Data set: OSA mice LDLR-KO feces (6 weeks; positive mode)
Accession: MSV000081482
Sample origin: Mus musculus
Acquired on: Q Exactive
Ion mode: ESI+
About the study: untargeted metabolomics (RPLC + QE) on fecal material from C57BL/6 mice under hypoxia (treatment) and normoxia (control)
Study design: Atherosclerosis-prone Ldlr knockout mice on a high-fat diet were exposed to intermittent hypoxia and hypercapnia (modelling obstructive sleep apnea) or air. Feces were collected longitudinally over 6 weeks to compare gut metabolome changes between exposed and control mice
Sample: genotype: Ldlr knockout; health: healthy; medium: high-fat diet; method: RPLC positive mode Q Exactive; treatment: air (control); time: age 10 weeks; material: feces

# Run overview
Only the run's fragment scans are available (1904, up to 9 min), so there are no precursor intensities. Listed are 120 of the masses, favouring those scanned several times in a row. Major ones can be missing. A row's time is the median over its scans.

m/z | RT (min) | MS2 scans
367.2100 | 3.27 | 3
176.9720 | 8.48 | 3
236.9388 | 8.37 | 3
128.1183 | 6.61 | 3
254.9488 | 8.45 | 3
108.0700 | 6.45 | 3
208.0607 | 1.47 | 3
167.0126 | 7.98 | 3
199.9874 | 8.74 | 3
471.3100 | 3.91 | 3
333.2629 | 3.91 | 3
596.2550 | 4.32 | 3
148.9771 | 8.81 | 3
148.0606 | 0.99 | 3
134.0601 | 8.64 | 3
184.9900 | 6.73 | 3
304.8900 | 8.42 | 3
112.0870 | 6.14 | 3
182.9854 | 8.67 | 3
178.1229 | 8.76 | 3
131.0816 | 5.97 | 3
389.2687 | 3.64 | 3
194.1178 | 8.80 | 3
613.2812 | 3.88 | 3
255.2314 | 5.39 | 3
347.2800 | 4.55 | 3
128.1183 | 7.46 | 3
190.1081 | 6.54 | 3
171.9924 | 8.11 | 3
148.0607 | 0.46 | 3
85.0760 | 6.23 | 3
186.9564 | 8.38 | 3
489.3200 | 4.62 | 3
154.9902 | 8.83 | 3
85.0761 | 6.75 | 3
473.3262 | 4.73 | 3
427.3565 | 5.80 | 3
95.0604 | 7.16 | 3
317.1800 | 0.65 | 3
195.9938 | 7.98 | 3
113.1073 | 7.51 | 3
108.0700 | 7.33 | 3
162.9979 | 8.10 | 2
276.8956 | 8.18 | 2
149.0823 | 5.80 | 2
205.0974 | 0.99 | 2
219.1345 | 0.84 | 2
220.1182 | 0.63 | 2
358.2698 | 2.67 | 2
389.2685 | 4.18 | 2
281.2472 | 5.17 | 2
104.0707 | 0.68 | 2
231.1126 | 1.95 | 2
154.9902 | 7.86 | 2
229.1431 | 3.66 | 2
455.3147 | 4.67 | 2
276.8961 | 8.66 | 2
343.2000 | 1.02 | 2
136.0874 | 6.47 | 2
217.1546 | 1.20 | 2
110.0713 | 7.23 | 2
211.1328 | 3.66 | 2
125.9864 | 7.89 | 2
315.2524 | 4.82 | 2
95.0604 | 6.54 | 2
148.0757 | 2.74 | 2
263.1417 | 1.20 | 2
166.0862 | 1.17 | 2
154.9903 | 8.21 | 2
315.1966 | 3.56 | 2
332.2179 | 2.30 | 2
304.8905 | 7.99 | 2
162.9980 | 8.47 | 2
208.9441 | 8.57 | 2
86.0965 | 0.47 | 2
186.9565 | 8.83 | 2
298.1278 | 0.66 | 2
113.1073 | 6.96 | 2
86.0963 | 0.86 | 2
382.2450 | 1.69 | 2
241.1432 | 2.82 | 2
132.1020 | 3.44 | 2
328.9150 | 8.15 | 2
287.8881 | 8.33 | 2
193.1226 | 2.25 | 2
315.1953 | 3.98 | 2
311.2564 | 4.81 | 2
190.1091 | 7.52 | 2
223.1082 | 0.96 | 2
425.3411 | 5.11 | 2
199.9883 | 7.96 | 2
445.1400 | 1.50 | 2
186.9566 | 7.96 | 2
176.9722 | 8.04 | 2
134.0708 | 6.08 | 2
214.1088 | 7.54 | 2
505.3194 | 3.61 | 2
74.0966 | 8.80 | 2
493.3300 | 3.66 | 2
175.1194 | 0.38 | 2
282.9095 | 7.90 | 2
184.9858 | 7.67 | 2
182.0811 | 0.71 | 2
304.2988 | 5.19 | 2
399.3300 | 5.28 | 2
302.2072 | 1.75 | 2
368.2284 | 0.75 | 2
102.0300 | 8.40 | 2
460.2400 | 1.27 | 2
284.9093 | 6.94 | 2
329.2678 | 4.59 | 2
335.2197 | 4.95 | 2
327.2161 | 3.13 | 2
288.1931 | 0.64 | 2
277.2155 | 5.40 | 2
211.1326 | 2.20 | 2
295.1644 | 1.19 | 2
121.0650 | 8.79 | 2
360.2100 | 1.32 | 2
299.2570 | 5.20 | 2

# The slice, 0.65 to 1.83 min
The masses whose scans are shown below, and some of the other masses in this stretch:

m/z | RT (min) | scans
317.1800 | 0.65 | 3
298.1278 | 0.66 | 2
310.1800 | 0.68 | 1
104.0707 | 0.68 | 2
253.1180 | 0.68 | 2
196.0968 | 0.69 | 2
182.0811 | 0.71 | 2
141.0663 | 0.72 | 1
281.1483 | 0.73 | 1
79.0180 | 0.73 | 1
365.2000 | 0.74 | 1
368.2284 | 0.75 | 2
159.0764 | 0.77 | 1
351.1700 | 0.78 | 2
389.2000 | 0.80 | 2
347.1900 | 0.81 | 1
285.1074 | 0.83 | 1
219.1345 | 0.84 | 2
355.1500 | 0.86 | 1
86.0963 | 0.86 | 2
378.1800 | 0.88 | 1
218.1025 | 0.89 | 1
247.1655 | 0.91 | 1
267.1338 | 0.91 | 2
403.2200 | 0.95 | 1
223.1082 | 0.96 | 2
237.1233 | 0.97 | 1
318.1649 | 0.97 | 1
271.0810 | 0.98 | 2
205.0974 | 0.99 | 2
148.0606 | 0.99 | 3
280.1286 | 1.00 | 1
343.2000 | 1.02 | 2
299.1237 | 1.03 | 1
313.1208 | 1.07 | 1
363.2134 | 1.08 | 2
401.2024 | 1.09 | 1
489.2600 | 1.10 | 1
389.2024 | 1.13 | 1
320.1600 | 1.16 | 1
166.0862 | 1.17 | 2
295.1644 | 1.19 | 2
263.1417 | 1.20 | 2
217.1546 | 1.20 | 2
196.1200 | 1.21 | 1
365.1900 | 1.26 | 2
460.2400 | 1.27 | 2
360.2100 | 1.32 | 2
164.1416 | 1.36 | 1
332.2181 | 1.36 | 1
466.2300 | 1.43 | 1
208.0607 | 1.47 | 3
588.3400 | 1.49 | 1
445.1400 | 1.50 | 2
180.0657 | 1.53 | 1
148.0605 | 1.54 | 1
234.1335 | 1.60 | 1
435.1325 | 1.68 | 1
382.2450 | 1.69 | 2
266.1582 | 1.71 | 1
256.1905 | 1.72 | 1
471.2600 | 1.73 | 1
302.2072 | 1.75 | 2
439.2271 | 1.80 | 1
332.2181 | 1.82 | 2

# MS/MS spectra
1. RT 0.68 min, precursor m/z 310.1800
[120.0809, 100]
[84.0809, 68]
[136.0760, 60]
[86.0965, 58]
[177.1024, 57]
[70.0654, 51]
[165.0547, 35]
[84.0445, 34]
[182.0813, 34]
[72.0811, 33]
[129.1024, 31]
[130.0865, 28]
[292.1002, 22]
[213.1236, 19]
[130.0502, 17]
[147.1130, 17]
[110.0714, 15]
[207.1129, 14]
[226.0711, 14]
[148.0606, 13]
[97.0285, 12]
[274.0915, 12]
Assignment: By mass alone: 120.0809 C8H10N+, 86.0965 C5H12N+, 84.0809 C5H10N+, 84.0445 C4H6NO+, 72.0811 C4H10N+, 70.0654 C4H8N+. Commonly read as 120.0809 (phenylalanine immonium), 86.0965 (leucine or isoleucine immonium), 84.0809 (lysine or pipecolate immonium), though other structures fit.

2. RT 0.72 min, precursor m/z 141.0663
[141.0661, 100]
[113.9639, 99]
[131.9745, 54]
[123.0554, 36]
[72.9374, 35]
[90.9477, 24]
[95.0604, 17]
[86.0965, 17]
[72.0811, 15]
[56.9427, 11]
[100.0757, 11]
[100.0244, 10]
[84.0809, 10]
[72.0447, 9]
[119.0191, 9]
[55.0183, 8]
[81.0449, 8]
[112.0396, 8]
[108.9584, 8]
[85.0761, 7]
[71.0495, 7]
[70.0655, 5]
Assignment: Ion C6H9N2O2+, likely [M+H]+ of C6H8N2O2; structure open. Some main peaks are unassigned, so the spectrum may be mixed.

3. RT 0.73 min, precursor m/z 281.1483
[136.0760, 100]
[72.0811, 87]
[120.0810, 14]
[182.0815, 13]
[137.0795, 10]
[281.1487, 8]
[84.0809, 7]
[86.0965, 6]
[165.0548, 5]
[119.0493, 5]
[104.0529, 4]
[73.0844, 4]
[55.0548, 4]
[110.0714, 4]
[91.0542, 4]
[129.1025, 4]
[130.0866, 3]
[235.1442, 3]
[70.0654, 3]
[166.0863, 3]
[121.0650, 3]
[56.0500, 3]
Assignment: Ion formula C14H21N2O4+; adduct and structure open.
Assigned peaks: 281.1487 C14H21N2O4+ (precursor); 182.0815 C9H12NO3+; 165.0548 C9H9O3+; 136.0760 C8H10NO+; 120.0810 C8H10N+; 119.0493 C8H7O+; 86.0965 C5H12N+; 84.0809 C5H10N+; 72.0811 C4H10N+; 55.0548 C4H7+

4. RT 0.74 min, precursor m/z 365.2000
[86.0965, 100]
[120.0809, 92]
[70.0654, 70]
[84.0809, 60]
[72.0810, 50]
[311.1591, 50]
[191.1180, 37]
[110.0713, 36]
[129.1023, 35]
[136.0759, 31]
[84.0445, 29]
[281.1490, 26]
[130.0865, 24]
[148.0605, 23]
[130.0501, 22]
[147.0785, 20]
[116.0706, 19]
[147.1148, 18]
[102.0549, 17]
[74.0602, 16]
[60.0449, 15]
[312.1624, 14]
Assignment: By mass alone: 130.0501 C5H8NO3+, 120.0809 C8H10N+, 116.0706 C5H10NO2+, 102.0549 C4H8NO2+, 86.0965 C5H12N+, 84.0809 C5H10N+, 84.0445 C4H6NO+, 74.0602 C3H8NO+, 72.0810 C4H10N+, 70.0654 C4H8N+, 60.0449 C2H6NO+. Commonly read as 120.0809 (phenylalanine immonium), 86.0965 (leucine or isoleucine immonium), 84.0809 (lysine or pipecolate immonium), though other structures fit.

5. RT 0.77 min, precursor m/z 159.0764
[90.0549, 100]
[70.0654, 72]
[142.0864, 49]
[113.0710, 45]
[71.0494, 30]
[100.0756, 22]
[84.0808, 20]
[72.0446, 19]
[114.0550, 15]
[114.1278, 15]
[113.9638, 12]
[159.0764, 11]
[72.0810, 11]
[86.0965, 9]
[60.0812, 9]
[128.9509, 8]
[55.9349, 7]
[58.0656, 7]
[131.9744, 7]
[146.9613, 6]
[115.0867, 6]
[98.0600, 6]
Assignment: Ion C6H11N2O3+, likely [M+H]+ of C6H10N2O3; structure open.
Ranked candidates for C6H10N2O3 [M+H]+: 6-methyl-2-oxo-1,3-diazinane-4-carboxylic acid, CC1CC(C(=O)O)NC(=O)N1, p=0.07; 2-(5-methyl-2-oxoimidazolidin-4-yl)acetic acid, CC1NC(=O)NC1CC(=O)O, p=0.03; CC(=N)C(=O)NC(C)C(=O)O (in silico), p=0.03; something else, p=0.87
Assigned peaks: 159.0764 C6H11N2O3+ (precursor); 115.0867 C5H11N2O+; 114.0550 C5H8NO2+; 113.0710 C5H9N2O+; 100.0756 C5H10NO+; 98.0600 C5H8NO+; 90.0549 C3H8NO2+; 84.0808 C5H10N+; 72.0810 C4H10N+; 72.0446 C3H6NO+; 71.0494 C4H7O+; 70.0654 C4H8N+; 60.0812 C3H10N+; 58.0656 C3H8N+

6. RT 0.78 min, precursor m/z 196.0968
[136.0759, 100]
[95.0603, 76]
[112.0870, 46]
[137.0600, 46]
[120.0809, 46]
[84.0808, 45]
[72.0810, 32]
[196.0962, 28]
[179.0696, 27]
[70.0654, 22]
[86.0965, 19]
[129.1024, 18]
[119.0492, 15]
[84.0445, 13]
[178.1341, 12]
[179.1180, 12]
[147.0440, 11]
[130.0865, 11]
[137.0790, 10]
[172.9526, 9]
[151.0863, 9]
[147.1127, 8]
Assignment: Ion C10H14NO3+, likely [M+H]+ of C10H13NO3; structure open.
Ranked candidates for C10H13NO3 [M+H]+: Tyrosine methyl ester, COC(=O)C(N)Cc1ccc(O)cc1, p=0.21; something else, p=0.79
Assigned peaks: 196.0962 C10H14NO3+ (precursor); 179.0696 C10H11O3+; 147.0440 C9H7O2+; 137.0600 C8H9O2+; 136.0759 C8H10NO+; 130.0865 C6H12NO2+; 120.0809 C8H10N+; 119.0492 C8H7O+; 84.0808 C5H10N+; 84.0445 C4H6NO+; 72.0810 C4H10N+; 70.0654 C4H8N+

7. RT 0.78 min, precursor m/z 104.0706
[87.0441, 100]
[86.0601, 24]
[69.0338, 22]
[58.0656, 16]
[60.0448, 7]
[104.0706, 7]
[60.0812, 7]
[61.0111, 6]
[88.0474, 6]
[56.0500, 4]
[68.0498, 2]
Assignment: Neutral formula C4H9NO2 ([M+H]+); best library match gamma-Aminobutyric acid, SMILES NCCCC(=O)O. The isomer 3-aminoisobutanoic acid (CC(CN)C(=O)O) fits about as well.
Assigned peaks: 104.0706 C4H10NO2+ (precursor); 87.0441 C4H7O2+; 86.0601 C4H8NO+; 69.0338 C4H5O+; 68.0498 C4H6N+; 60.0812 C3H10N+

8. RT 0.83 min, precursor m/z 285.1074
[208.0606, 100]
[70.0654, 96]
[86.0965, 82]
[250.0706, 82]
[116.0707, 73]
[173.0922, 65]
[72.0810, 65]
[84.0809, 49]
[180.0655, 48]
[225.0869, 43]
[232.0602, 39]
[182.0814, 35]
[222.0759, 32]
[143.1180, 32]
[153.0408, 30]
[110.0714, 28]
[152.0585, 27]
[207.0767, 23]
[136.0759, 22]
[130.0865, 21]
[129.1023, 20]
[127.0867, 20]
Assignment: Ion formula C12H17N2O6+; adduct and structure open.
Assigned peaks: 250.0706 C12H12NO5+; 232.0602 C12H10NO4+; 225.0869 C10H13N2O4+; 222.0759 C11H12NO4+; 208.0606 C10H10NO4+; 207.0767 C10H11N2O3+; 182.0814 C9H12NO3+; 180.0655 C9H10NO3+; 173.0922 C7H13N2O3+; 153.0408 C4H9O6+; 136.0759 C8H10NO+; 130.0865 C6H12NO2+; 129.1023 C6H13N2O+; 127.0867 C6H11N2O+; 116.0707 C5H10NO2+; 86.0965 C5H12N+; 84.0809 C5H10N+; 72.0810 C4H10N+; 70.0654 C4H8N+

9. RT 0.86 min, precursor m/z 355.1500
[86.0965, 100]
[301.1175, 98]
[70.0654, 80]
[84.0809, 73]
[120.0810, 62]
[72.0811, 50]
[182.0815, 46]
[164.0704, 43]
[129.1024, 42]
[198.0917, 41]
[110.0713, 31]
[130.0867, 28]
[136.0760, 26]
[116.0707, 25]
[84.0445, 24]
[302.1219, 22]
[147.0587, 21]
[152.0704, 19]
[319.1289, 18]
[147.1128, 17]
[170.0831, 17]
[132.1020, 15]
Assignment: Best ion formula, uncertain: C16H23N2O7+. Another ion of the same compound would help confirm this.
Assigned peaks: 319.1289 C16H19N2O5+; 301.1175 C16H17N2O4+; 198.0917 C13H12NO+; 182.0815 C9H12NO3+; 164.0704 C9H10NO2+; 152.0704 C8H10NO2+; 147.1128 C6H15N2O2+; 136.0760 C8H10NO+; 132.1020 C6H14NO2+; 130.0867 C6H12NO2+; 129.1024 C6H13N2O+; 120.0810 C8H10N+; 116.0707 C5H10NO2+; 86.0965 C5H12N+; 84.0809 C5H10N+; 84.0445 C4H6NO+; 72.0811 C4H10N+; 70.0654 C4H8N+

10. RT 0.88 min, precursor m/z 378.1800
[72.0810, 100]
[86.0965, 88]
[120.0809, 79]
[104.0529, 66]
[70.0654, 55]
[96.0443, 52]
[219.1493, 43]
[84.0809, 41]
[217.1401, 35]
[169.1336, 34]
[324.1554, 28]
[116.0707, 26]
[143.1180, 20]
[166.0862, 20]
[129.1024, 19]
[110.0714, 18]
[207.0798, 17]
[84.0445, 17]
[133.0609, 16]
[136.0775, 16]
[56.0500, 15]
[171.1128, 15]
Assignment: By mass alone: 120.0809 C8H10N+, 116.0707 C5H10NO2+, 86.0965 C5H12N+, 84.0809 C5H10N+, 84.0445 C4H6NO+, 72.0810 C4H10N+, 70.0654 C4H8N+, 56.0500 C3H6N+. Commonly read as 120.0809 (phenylalanine immonium), 86.0965 (leucine or isoleucine immonium), 84.0809 (lysine or pipecolate immonium), though other structures fit.

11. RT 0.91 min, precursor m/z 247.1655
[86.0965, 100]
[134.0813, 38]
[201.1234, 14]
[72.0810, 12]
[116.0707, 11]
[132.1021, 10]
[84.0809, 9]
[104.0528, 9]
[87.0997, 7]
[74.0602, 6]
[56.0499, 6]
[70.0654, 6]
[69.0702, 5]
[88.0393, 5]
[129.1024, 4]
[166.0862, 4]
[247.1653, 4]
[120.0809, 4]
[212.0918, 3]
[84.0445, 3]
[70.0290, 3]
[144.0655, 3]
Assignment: Ion C11H23N2O4+, likely [M+H]+ of C11H22N2O4; structure open.
Assigned peaks: 247.1653 C11H23N2O4+ (precursor); 201.1234 C9H17N2O3+; 166.0862 C9H12NO2+; 134.0813 C5H12NO3+; 132.1021 C6H14NO2+; 129.1024 C6H13N2O+; 116.0707 C5H10NO2+; 88.0393 C3H6NO2+; 86.0965 C5H12N+; 84.0809 C5H10N+; 74.0602 C3H8NO+; 72.0810 C4H10N+; 70.0654 C4H8N+; 69.0702 C5H9+; 56.0499 C3H6N+

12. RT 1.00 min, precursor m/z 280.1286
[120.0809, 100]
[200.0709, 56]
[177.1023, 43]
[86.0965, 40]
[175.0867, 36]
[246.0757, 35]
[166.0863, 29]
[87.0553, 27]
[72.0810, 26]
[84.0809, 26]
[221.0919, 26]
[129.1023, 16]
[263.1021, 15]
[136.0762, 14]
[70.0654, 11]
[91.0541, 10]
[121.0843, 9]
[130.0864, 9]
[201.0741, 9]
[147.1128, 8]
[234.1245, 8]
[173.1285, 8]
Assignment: [M+H]+ of C13H17N3O4. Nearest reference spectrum asparaginyl-phenylalanine, NC(=O)CC(N)C(=O)NC(Cc1ccccc1)C(=O)O; the fit is partial, so an isomer is as likely.
Assigned peaks: 263.1021 C13H15N2O4+; 234.1245 C12H16N3O2+; 221.0919 C11H13N2O3+; 200.0709 C12H10NO2+; 177.1023 C10H13N2O+; 175.0867 C10H11N2O+; 166.0863 C9H12NO2+; 130.0864 C6H12NO2+; 120.0809 C8H10N+; 91.0541 C7H7+; 87.0553 C3H7N2O+; 86.0965 C5H12N+; 84.0809 C5H10N+; 72.0810 C4H10N+; 70.0654 C4H8N+

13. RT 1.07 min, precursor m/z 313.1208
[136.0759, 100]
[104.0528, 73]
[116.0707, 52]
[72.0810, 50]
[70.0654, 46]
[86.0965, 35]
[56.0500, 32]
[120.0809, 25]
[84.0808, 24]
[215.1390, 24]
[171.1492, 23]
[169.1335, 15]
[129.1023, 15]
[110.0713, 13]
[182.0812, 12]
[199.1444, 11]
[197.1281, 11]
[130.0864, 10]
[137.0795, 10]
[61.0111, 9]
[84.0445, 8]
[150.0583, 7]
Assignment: [M+H]+ of C14H20N2O4S; probably Methionyl-tyrosine, CSCCC(N)C(=O)NC(Cc1ccc(O)cc1)C(=O)O or a near isomer.
Assigned peaks: 215.1390 C10H19N2O3+; 199.1444 C10H19N2O2+; 197.1281 C10H17N2O2+; 182.0812 C9H12NO3+; 169.1335 C9H17N2O+; 150.0583 C5H12NO2S+; 136.0759 C8H10NO+; 130.0864 C6H12NO2+; 129.1023 C6H13N2O+; 120.0809 C8H10N+; 116.0707 C5H10NO2+; 104.0528 C4H10NS+; 86.0965 C5H12N+; 84.0808 C5H10N+; 84.0445 C4H6NO+; 72.0810 C4H10N+; 70.0654 C4H8N+; 61.0111 C2H5S+; 56.0500 C3H6N+

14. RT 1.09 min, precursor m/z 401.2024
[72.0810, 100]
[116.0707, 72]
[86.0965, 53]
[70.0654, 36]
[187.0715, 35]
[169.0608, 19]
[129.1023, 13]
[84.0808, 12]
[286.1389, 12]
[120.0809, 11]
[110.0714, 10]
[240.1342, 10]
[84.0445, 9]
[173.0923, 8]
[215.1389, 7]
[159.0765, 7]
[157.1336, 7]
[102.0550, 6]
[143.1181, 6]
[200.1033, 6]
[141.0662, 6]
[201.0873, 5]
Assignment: Ion C17H29N4O7+, likely [M+H]+ of C17H28N4O7; structure open.
Ranked candidates for C17H28N4O7 [M+H]+: CC(C)C(NC(=O)CNC(=O)C(N)CCC(=O)O)C(=O)N1CCCC1C(=O)O (in silico), p=0.16; something else, p=0.84
Assigned peaks: 286.1389 C12H20N3O5+; 240.1342 C11H18N3O3+; 215.1389 C10H19N2O3+; 201.0873 C8H13N2O4+; 200.1033 C8H14N3O3+; 187.0715 C7H11N2O4+; 173.0923 C7H13N2O3+; 169.0608 C7H9N2O3+; 159.0765 C6H11N2O3+; 157.1336 C8H17N2O+; 143.1181 C7H15N2O+; 141.0662 C6H9N2O2+; 129.1023 C6H13N2O+; 120.0809 C8H10N+; 116.0707 C5H10NO2+; 110.0714 C5H8N3+; 102.0550 C4H8NO2+; 86.0965 C5H12N+; 84.0808 C5H10N+; 84.0445 C4H6NO+; 72.0810 C4H10N+; 70.0654 C4H8N+

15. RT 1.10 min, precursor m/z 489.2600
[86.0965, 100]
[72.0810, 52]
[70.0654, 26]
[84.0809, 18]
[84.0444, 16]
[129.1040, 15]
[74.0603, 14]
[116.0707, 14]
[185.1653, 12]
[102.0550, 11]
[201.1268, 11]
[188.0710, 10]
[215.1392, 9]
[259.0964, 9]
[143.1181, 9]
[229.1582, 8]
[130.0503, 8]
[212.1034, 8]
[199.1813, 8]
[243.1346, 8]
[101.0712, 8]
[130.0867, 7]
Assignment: By mass alone: 130.0503 C5H8NO3+, 116.0707 C5H10NO2+, 102.0550 C4H8NO2+, 101.0712 C4H9N2O+, 86.0965 C5H12N+, 84.0809 C5H10N+, 84.0444 C4H6NO+, 74.0603 C3H8NO+, 72.0810 C4H10N+, 70.0654 C4H8N+. Commonly read as 86.0965 (leucine or isoleucine immonium), 84.0809 (lysine or pipecolate immonium), 84.0444 (glutamate or glutamine fragment), though other structures fit.

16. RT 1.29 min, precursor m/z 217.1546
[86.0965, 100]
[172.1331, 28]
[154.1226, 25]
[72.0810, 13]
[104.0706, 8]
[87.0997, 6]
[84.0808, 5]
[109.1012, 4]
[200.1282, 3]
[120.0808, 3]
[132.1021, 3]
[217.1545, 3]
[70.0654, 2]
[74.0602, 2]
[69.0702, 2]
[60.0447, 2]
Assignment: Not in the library, but it fragments like H-Leu-Ile-OH (CCC(C)C(NC(=O)C(N)CC(C)C)C(=O)O) offset by -28.0313 = -C2H4. (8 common, 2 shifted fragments) Likely C10H20N2O3, observed as [M+H]+. Treat the relationship as a lead only.
Assigned peaks: 217.1545 C10H21N2O3+ (precursor); 132.1021 C6H14NO2+; 120.0808 C8H10N+; 104.0706 C4H10NO2+; 86.0965 C5H12N+; 84.0808 C5H10N+; 72.0810 C4H10N+; 70.0654 C4H8N+; 69.0702 C5H9+

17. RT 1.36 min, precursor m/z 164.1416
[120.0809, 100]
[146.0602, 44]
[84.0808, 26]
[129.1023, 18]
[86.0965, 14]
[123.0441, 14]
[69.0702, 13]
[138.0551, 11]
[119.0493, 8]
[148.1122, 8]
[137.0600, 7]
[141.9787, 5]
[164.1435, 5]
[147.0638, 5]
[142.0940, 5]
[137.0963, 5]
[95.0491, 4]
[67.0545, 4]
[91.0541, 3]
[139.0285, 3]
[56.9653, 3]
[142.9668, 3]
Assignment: Ion C11H18N+, likely [M+H]+ of C11H17N; structure open.
Assigned peaks: 164.1435 C11H18N+ (precursor); 148.1122 C10H14N+; 120.0809 C8H10N+; 86.0965 C5H12N+; 84.0808 C5H10N+; 69.0702 C5H9+; 67.0545 C5H7+

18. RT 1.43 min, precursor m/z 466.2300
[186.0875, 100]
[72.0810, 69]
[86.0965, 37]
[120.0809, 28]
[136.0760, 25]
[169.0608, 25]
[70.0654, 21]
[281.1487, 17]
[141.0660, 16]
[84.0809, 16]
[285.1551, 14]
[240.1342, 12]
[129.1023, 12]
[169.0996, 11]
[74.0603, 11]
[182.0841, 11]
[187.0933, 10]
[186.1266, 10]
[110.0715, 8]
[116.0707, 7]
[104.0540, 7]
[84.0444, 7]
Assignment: Ion C21H32N5O7+, likely [M+H]+ of C21H31N5O7; structure open.
Assigned peaks: 285.1551 C12H21N4O4+; 281.1487 C14H21N2O4+; 240.1342 C11H18N3O3+; 186.1266 C13H16N+; 186.0875 C7H12N3O3+; 169.0608 C7H9N2O3+; 141.0660 C6H9N2O2+; 136.0760 C8H10NO+; 129.1023 C6H13N2O+; 120.0809 C8H10N+; 116.0707 C5H10NO2+; 110.0715 C5H8N3+; 86.0965 C5H12N+; 84.0809 C5H10N+; 84.0444 C4H6NO+; 74.0603 C3H8NO+; 72.0810 C4H10N+; 70.0654 C4H8N+

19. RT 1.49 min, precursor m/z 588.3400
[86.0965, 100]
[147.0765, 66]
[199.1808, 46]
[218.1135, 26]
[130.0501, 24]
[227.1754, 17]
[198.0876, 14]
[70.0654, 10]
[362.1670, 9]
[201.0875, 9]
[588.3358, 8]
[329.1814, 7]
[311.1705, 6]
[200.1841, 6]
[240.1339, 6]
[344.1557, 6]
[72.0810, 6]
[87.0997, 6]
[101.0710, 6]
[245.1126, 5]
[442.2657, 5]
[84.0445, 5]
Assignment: Ion C25H46N7O9+, likely [M+H]+ of C25H45N7O9; structure open. Class: Polypeptides.
Assigned peaks: 588.3358 C25H46N7O9+ (precursor); 362.1670 C13H24N5O7+; 240.1339 C11H18N3O3+; 227.1754 C12H23N2O2+; 199.1808 C11H23N2O+; 198.0876 C8H12N3O3+; 147.0765 C5H11N2O3+; 130.0501 C5H8NO3+; 101.0710 C4H9N2O+; 86.0965 C5H12N+; 84.0445 C4H6NO+; 72.0810 C4H10N+; 70.0654 C4H8N+

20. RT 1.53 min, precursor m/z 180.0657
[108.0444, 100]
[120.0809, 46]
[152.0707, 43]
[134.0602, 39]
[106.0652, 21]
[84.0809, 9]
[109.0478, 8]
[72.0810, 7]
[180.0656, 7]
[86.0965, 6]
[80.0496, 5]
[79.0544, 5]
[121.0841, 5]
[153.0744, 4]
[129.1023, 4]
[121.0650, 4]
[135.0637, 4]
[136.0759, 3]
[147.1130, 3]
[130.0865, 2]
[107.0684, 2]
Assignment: Ion formula C9H10NO3+; adduct and structure open.
Ranked candidates: 2-[2-formyl-5-(hydroxymethyl)pyrrol-1-yl]propanoic acid, CC(C(=O)O)n1c(C=O)ccc1CO as [M+H-H2O]+ (in silico), p=0.12; CC1C(=O)OCc2ccc(C=O)n21 as [M+H]+, p=0.08; something else, p=0.80
Assigned peaks: 180.0656 C9H10NO3+ (precursor); 152.0707 C8H10NO2+; 134.0602 C8H8NO+; 108.0444 C6H6NO+; 106.0652 C7H8N+; 80.0496 C5H6N+; 79.0544 C6H7+

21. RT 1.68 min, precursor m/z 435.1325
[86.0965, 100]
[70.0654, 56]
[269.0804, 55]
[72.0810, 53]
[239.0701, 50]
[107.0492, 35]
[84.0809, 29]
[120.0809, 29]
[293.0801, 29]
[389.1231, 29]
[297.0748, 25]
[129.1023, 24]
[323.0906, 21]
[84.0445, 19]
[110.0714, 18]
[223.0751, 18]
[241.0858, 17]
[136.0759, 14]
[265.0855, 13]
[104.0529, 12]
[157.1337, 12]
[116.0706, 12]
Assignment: By mass alone: 120.0809 C8H10N+, 116.0706 C5H10NO2+, 86.0965 C5H12N+, 84.0809 C5H10N+, 84.0445 C4H6NO+, 72.0810 C4H10N+, 70.0654 C4H8N+. Commonly read as 120.0809 (phenylalanine immonium), 86.0965 (leucine or isoleucine immonium), 84.0809 (lysine or pipecolate immonium), though other structures fit. Tentative formulas, best first: C19H23N4O6S+, score 0.15; C21H24ClN2O6+, score 0.08.

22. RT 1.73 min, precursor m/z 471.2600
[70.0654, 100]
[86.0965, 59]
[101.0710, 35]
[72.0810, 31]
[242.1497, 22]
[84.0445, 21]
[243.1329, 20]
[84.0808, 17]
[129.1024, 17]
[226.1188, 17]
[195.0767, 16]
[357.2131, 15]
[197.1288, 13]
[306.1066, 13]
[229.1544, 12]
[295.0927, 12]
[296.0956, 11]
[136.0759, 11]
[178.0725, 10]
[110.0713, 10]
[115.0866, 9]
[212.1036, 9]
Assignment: Ion C20H35N6O7+, likely [M+H]+ of C20H34N6O7; structure open.
Ranked candidates for C20H34N6O7 [M+H]+: CC(C)CC(NC(=O)C(CCC(N)=O)NC(=O)C1CCCN1C(=O)C(N)CC(N)=O)C(=O)O (in silico), p=0.09; CCC(C)C(NC(=O)C(CCC(N)=O)NC(=O)C1CCCN1C(=O)C(N)CC(N)=O)C(=O)O (in silico), p=0.04; something else, p=0.87
Assigned peaks: 357.2131 C16H29N4O5+; 306.1066 C9H16N5O7+; 295.0927 C13H15N2O6+; 243.1329 C11H19N2O4+; 242.1497 C11H20N3O3+; 229.1544 C11H21N2O3+; 226.1188 C10H16N3O3+; 212.1036 C9H14N3O3+; 197.1288 C10H17N2O2+; 195.0767 C9H11N2O3+; 136.0759 C8H10NO+; 129.1024 C6H13N2O+; 115.0866 C5H11N2O+; 110.0713 C5H8N3+; 101.0710 C4H9N2O+; 86.0965 C5H12N+; 84.0808 C5H10N+; 84.0445 C4H6NO+; 72.0810 C4H10N+; 70.0654 C4H8N+

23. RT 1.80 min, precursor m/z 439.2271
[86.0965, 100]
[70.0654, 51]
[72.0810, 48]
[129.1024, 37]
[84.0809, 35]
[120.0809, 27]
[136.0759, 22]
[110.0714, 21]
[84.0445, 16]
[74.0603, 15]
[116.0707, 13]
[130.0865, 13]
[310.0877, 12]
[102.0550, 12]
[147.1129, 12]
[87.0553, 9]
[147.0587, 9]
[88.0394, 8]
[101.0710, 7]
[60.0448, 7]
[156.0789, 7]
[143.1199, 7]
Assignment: By mass alone: 120.0809 C8H10N+, 116.0707 C5H10NO2+, 102.0550 C4H8NO2+, 101.0710 C4H9N2O+, 88.0394 C3H6NO2+, 87.0553 C3H7N2O+, 86.0965 C5H12N+, 84.0809 C5H10N+, 84.0445 C4H6NO+, 74.0603 C3H8NO+, 72.0810 C4H10N+, 70.0654 C4H8N+, 60.0448 C2H6NO+. Commonly read as 120.0809 (phenylalanine immonium), 86.0965 (leucine or isoleucine immonium), 84.0809 (lysine or pipecolate immonium), though other structures fit.

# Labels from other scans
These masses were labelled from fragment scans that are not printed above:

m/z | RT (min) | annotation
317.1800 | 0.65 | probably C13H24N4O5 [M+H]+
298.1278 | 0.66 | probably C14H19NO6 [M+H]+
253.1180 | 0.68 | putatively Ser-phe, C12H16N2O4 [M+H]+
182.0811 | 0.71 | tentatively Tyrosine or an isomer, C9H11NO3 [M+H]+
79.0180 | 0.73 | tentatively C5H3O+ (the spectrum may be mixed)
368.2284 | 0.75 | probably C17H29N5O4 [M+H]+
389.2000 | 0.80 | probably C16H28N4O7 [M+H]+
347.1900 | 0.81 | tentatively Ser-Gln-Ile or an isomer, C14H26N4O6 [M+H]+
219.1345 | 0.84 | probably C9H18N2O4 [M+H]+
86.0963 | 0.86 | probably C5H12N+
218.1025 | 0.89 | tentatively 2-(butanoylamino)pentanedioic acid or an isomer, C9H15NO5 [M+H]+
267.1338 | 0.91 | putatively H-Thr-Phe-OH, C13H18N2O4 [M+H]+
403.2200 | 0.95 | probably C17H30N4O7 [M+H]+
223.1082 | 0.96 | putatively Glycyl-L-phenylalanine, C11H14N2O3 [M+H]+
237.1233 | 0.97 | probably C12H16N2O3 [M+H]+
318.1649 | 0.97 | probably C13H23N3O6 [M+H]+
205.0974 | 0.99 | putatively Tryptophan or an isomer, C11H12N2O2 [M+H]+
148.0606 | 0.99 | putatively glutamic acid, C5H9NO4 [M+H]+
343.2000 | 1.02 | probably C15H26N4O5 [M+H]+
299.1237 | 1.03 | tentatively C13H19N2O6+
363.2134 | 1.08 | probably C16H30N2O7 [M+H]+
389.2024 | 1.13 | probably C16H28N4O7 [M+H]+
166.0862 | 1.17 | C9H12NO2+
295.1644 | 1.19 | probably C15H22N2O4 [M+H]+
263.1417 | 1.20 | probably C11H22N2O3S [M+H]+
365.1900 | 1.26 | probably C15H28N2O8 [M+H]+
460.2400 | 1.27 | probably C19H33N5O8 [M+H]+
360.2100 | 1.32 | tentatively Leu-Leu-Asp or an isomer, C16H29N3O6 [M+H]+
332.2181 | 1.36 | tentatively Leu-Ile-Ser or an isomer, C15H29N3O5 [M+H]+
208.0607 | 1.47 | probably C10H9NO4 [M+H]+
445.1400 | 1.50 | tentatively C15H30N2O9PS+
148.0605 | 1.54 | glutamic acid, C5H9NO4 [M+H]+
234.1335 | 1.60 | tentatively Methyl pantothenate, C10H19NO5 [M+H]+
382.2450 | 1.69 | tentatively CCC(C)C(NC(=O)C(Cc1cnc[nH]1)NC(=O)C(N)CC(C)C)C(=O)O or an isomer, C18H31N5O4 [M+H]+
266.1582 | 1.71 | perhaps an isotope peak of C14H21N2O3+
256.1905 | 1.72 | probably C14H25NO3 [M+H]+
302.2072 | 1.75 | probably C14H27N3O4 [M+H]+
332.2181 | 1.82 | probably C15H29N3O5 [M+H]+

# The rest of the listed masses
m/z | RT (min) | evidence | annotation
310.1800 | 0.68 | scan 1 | unassigned
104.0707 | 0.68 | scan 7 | putatively gamma-Aminobutyric acid or an isomer, C4H9NO2 [M+H]+
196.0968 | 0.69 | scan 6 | probably C10H13NO3 [M+H]+
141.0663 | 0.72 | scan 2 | probably C6H8N2O2 [M+H]+ (the spectrum may be mixed)
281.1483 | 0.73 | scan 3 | C14H21N2O4+
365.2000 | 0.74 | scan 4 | unassigned
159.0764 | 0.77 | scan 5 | probably C6H10N2O3 [M+H]+
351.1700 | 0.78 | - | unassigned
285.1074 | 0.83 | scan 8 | C12H17N2O6+
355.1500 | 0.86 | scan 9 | tentatively C16H23N2O7+
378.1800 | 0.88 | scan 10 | unassigned
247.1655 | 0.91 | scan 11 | probably C11H22N2O4 [M+H]+
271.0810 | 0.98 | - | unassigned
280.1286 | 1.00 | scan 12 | tentatively asparaginyl-phenylalanine or an isomer, C13H17N3O4 [M+H]+
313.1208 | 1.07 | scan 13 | likely Methionyl-tyrosine or an isomer, C14H20N2O4S [M+H]+
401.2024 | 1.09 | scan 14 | probably C17H28N4O7 [M+H]+
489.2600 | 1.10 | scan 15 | unassigned
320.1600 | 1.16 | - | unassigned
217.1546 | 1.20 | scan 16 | probably C10H20N2O3 [M+H]+
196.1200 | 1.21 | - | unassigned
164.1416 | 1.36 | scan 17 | probably C11H17N [M+H]+
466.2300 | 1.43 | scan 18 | probably C21H31N5O7 [M+H]+
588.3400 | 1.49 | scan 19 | probably C25H45N7O9 [M+H]+
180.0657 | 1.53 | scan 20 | C9H10NO3+
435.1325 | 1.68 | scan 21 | unassigned
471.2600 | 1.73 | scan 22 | probably C20H34N6O7 [M+H]+
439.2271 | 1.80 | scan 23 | unassigned